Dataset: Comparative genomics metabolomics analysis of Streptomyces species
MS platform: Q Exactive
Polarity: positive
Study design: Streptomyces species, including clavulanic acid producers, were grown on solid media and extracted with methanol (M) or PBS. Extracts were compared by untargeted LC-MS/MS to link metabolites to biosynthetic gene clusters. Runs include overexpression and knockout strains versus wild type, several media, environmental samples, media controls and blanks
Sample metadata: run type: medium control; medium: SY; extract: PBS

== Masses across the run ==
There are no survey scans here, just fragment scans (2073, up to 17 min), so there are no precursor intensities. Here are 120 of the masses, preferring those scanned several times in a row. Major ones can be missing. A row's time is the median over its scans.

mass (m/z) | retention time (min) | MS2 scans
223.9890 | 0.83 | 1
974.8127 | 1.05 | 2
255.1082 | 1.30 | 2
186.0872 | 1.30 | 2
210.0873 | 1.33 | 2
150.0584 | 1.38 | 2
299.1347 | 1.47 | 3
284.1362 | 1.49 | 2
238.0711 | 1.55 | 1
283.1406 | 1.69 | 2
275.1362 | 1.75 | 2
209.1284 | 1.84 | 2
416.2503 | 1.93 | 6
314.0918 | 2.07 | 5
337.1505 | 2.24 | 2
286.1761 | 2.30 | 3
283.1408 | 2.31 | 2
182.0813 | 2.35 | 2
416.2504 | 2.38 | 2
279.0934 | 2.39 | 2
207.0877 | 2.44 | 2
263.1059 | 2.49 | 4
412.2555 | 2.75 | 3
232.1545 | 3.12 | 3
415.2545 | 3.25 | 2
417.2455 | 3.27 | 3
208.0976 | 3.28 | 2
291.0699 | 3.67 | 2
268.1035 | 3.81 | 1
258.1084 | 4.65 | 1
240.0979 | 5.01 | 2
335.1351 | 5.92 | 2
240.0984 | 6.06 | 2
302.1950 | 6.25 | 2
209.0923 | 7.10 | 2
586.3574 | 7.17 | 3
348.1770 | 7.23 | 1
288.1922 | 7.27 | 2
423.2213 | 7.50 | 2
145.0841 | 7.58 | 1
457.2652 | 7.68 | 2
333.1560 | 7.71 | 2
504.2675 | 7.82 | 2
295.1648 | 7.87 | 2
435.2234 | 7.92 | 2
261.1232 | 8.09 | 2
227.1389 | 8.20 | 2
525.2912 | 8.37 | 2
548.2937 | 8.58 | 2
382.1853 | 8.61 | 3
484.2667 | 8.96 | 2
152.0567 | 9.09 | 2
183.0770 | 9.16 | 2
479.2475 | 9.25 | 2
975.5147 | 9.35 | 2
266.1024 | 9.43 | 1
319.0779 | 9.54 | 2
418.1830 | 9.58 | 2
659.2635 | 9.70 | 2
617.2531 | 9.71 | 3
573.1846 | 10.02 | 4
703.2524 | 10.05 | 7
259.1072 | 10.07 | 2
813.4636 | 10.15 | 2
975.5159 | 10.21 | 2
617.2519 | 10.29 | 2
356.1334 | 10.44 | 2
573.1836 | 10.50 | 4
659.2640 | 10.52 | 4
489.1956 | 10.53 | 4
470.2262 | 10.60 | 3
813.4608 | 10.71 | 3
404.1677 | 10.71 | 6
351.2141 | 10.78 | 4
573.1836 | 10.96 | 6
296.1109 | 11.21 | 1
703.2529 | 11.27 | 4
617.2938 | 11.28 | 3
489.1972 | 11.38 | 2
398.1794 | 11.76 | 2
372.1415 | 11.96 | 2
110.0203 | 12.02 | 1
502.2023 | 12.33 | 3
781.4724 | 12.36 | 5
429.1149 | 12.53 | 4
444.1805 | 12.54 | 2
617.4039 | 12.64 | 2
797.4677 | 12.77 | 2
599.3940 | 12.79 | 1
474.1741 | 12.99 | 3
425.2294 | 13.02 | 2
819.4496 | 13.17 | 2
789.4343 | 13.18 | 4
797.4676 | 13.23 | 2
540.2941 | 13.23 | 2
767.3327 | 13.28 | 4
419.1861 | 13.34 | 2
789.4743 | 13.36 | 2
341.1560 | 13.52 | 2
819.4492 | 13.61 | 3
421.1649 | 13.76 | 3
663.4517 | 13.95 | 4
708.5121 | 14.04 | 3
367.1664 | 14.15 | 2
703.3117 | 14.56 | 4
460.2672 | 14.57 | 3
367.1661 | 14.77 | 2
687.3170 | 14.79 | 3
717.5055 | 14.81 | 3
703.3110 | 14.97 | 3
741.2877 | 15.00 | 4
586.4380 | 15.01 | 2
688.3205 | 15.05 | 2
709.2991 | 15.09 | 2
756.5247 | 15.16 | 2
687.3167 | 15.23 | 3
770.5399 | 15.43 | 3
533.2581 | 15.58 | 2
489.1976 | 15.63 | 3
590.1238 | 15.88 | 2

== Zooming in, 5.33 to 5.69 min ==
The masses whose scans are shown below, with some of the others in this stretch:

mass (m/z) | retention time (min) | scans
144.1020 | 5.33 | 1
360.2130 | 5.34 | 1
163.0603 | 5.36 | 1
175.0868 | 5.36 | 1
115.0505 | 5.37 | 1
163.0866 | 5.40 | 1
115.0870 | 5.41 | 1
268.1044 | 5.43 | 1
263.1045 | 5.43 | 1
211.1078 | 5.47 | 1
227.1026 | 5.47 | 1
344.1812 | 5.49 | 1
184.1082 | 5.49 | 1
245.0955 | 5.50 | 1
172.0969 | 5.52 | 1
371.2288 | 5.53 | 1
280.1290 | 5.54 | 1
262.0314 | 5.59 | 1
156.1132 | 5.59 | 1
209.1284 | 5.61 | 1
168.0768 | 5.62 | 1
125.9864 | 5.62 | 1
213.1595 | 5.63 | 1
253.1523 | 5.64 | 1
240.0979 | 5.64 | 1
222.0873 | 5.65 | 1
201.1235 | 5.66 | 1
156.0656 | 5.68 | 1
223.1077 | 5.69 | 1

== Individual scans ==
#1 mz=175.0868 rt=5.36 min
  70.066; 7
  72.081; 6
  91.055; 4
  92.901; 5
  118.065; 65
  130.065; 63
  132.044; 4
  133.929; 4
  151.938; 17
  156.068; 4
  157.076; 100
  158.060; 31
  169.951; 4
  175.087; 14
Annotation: The ion is C10H11N2O+.

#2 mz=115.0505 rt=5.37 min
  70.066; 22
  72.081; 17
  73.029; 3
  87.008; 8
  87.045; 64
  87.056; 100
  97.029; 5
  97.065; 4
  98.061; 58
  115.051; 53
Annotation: Neutral losses: CO to 87.056. Likely formula C4H6N2O2 ([M+H]+, ion C4H7N2O2+).

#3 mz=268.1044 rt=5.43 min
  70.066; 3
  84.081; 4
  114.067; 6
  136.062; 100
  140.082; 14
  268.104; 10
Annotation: Neutral losses: C5H8O4 to 136.062. Fragments: 140.082 C6H10N3O+, 136.062 C5H6N5+, 114.067 C4H8N3O+. [M+H]+ of C10H13N5O4; a weak lead is Adenosine, Nc1ncnc2c1ncn2C1OC(CO)C(O)C1O or something close to it. Class: Purine nucleosides.
Chance of each structure for C10H13N5O4 [M+H]+:
  Adenosine, Nc1ncnc2c1ncn2C1OC(CO)C(O)C1O: 0.35
  not listed: 0.65

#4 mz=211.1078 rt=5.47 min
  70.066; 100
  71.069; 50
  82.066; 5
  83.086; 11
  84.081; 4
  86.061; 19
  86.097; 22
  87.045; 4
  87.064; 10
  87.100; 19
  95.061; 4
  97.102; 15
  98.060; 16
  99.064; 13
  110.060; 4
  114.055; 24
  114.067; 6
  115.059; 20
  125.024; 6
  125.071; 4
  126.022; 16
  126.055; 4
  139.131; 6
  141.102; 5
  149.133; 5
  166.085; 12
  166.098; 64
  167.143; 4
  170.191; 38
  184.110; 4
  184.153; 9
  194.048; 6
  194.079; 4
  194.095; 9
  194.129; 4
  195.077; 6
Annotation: Likely formula C10H14N2O3 ([M+H]+, ion C10H15N2O3+).

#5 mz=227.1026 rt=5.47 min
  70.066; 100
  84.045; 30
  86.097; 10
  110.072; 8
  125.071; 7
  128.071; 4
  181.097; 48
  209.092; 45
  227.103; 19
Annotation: The ion is C10H15N2O4+. Class: Carboxylic acids and derivatives.

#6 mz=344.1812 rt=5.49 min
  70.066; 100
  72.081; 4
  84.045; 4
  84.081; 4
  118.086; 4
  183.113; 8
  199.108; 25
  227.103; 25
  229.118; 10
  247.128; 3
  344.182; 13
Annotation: [M+H]+ of C15H25N3O6; probably Pro-Glu-Val, CC(C)C(NC(=O)C(CCC(=O)O)NC(=O)C1CCCN1)C(=O)O or a near isomer. Class: Carboxylic acids and derivatives.

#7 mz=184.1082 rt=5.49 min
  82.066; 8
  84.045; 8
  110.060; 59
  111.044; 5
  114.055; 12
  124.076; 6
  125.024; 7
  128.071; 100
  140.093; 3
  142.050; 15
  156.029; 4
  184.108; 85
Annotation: The ion is C8H14N3O2+.

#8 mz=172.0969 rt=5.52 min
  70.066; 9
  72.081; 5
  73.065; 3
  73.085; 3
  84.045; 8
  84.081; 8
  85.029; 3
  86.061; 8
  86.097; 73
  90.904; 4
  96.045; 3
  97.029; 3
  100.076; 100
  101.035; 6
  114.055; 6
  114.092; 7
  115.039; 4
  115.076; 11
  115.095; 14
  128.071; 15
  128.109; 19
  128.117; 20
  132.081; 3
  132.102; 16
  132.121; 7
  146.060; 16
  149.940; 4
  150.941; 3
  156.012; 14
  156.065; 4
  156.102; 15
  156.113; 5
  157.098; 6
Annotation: The ion is C8H14NO3+.

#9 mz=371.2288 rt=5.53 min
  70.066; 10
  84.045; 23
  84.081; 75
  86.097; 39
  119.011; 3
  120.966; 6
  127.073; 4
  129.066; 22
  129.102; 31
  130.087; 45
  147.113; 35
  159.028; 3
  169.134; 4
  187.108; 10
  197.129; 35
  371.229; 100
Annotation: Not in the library, but it fragments like PyroGlu-Pro-Lys (NCCCCC(NC(=O)C1CCCN1C(=O)C1CCC(=O)N1)C(=O)O) offset by +16.0313 = +CH4. That gives C17H30N4O5 ([M+H]+). The link is tentative.

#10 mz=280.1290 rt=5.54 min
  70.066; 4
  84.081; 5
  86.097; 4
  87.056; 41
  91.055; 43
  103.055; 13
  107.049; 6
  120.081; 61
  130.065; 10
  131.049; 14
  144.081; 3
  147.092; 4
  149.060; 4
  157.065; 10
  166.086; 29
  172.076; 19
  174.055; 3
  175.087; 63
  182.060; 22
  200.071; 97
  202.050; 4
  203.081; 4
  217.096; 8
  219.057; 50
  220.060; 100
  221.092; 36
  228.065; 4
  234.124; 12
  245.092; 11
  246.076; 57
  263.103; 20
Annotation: asparaginyl-phenylalanine, NC(=O)CC(N)C(=O)NC(Cc1ccccc1)C(=O)O or a close isomer (C13H17N3O4, [M+H]+). Class: Carboxylic acids and derivatives.

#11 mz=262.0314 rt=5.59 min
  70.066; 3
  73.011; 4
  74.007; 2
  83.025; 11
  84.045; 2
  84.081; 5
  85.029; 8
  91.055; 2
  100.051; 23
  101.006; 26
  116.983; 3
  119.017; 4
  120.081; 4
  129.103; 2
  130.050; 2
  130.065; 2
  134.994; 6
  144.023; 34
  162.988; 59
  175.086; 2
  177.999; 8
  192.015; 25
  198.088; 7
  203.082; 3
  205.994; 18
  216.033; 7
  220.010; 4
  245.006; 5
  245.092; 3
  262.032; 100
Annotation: Tentative composition C8H12N3O3S2+.

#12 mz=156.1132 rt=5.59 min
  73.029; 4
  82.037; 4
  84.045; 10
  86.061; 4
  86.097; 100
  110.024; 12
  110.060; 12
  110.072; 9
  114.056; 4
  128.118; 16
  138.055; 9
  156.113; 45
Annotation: Neutral losses: CO to 128.118. Likely formula C7H13N3O ([M+H]+, ion C7H14N3O+).
Chance of each structure for C7H13N3O [M+H]+:
  2-amino-4-(2-methylpropyl)-1,4-dihydroimidazol-5-one, CC(C)CC1N=C(N)NC1=O: 0.22
  2-amino-4-butyl-1,4-dihydroimidazol-5-one, CCCCC1N=C(N)NC1=O: 0.08
  4-imino-5-(2-methylpropyl)imidazolidin-2-one, CC(C)CC1NC(=O)NC1=N: 0.04
  not listed: 0.66

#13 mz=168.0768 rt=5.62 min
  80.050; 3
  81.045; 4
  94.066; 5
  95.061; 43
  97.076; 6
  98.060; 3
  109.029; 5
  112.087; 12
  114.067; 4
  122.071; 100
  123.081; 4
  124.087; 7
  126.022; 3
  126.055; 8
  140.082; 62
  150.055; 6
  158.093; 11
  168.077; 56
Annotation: Likely formula C7H9N3O2 ([M+H]+, ion C7H10N3O2+).
Chance of each structure for C7H9N3O2 [M+H]+:
  Spinacine, O=C(O)C1Cc2[nH]cnc2CN1: 0.17
  not listed: 0.83

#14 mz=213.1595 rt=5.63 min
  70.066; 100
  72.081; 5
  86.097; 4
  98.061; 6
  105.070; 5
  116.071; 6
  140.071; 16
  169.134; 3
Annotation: The ion is C11H21N2O2+. Class: Carboxylic acids and derivatives.

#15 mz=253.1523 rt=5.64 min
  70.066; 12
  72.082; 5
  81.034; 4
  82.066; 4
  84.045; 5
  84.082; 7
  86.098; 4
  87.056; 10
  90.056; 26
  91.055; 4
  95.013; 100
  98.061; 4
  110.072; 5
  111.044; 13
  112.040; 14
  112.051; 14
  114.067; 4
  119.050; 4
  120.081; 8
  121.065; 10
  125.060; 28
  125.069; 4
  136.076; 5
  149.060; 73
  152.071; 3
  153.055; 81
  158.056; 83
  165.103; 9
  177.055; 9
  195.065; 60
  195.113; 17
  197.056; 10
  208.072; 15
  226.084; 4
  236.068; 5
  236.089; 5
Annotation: Likely formula C11H22N2O3 ([M+Na]+, ion C11H22N2NaO3+). Class: Carboxylic acids and derivatives. Another ion of the same compound would help confirm this.

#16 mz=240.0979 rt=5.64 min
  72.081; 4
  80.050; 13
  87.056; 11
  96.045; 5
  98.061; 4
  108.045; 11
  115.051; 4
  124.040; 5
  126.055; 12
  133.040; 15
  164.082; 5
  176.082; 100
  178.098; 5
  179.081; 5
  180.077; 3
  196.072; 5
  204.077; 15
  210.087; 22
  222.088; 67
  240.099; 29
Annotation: Tentative composition C10H14N3O4+.

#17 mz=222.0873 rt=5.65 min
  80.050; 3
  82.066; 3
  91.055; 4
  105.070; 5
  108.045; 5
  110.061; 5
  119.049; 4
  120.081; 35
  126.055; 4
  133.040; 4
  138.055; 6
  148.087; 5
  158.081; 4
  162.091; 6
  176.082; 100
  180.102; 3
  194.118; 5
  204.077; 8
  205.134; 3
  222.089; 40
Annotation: The ion is C10H12N3O3+.

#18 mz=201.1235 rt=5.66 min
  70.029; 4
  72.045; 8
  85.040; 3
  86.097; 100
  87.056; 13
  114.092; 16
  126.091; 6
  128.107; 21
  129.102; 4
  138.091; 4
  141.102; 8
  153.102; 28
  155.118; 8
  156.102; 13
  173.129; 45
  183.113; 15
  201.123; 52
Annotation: Assigned product ions: 183.113 C9H15N2O2+, 173.129 C8H17N2O2+, 153.102 C8H13N2O+, 128.107 C7H14NO+, 114.092 C6H12NO+, 86.097 C5H12N+. The ion is C9H17N2O3+. Class: Carboxylic acids and derivatives.

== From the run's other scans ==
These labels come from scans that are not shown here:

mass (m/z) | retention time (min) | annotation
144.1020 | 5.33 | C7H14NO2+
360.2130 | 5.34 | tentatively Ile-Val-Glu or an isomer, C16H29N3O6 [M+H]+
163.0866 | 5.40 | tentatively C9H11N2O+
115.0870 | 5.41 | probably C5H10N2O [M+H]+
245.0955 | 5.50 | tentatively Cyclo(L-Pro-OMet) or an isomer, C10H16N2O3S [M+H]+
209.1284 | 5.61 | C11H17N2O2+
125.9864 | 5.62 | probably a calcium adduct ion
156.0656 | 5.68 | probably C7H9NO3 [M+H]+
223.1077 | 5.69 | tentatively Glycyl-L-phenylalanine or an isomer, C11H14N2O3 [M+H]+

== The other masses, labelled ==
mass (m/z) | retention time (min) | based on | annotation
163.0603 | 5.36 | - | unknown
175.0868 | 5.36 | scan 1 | C10H11N2O+
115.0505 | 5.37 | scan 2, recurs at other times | probably C4H6N2O2 [M+H]+ (perhaps background, or a peak's tail)
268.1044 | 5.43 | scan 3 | tentatively Adenosine or an isomer, C10H13N5O4 [M+H]+
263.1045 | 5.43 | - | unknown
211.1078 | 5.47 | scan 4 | probably C10H14N2O3 [M+H]+
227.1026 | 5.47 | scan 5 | C10H15N2O4+
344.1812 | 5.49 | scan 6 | likely Pro-Glu-Val or an isomer, C15H25N3O6 [M+H]+
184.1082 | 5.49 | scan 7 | C8H14N3O2+
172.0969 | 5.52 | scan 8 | C8H14NO3+
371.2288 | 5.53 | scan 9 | probably C17H30N4O5 [M+H]+
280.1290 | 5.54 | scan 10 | asparaginyl-phenylalanine or an isomer, C13H17N3O4 [M+H]+
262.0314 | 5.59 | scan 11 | tentatively C8H12N3O3S2+
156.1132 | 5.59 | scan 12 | probably C7H13N3O [M+H]+
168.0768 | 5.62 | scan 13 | probably C7H9N3O2 [M+H]+
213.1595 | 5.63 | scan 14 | C11H21N2O2+
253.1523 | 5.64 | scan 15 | probably C11H22N2O3 [M+Na]+
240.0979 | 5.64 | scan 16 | tentatively C10H14N3O4+
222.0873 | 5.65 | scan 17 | C10H12N3O3+
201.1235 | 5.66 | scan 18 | C9H17N2O3+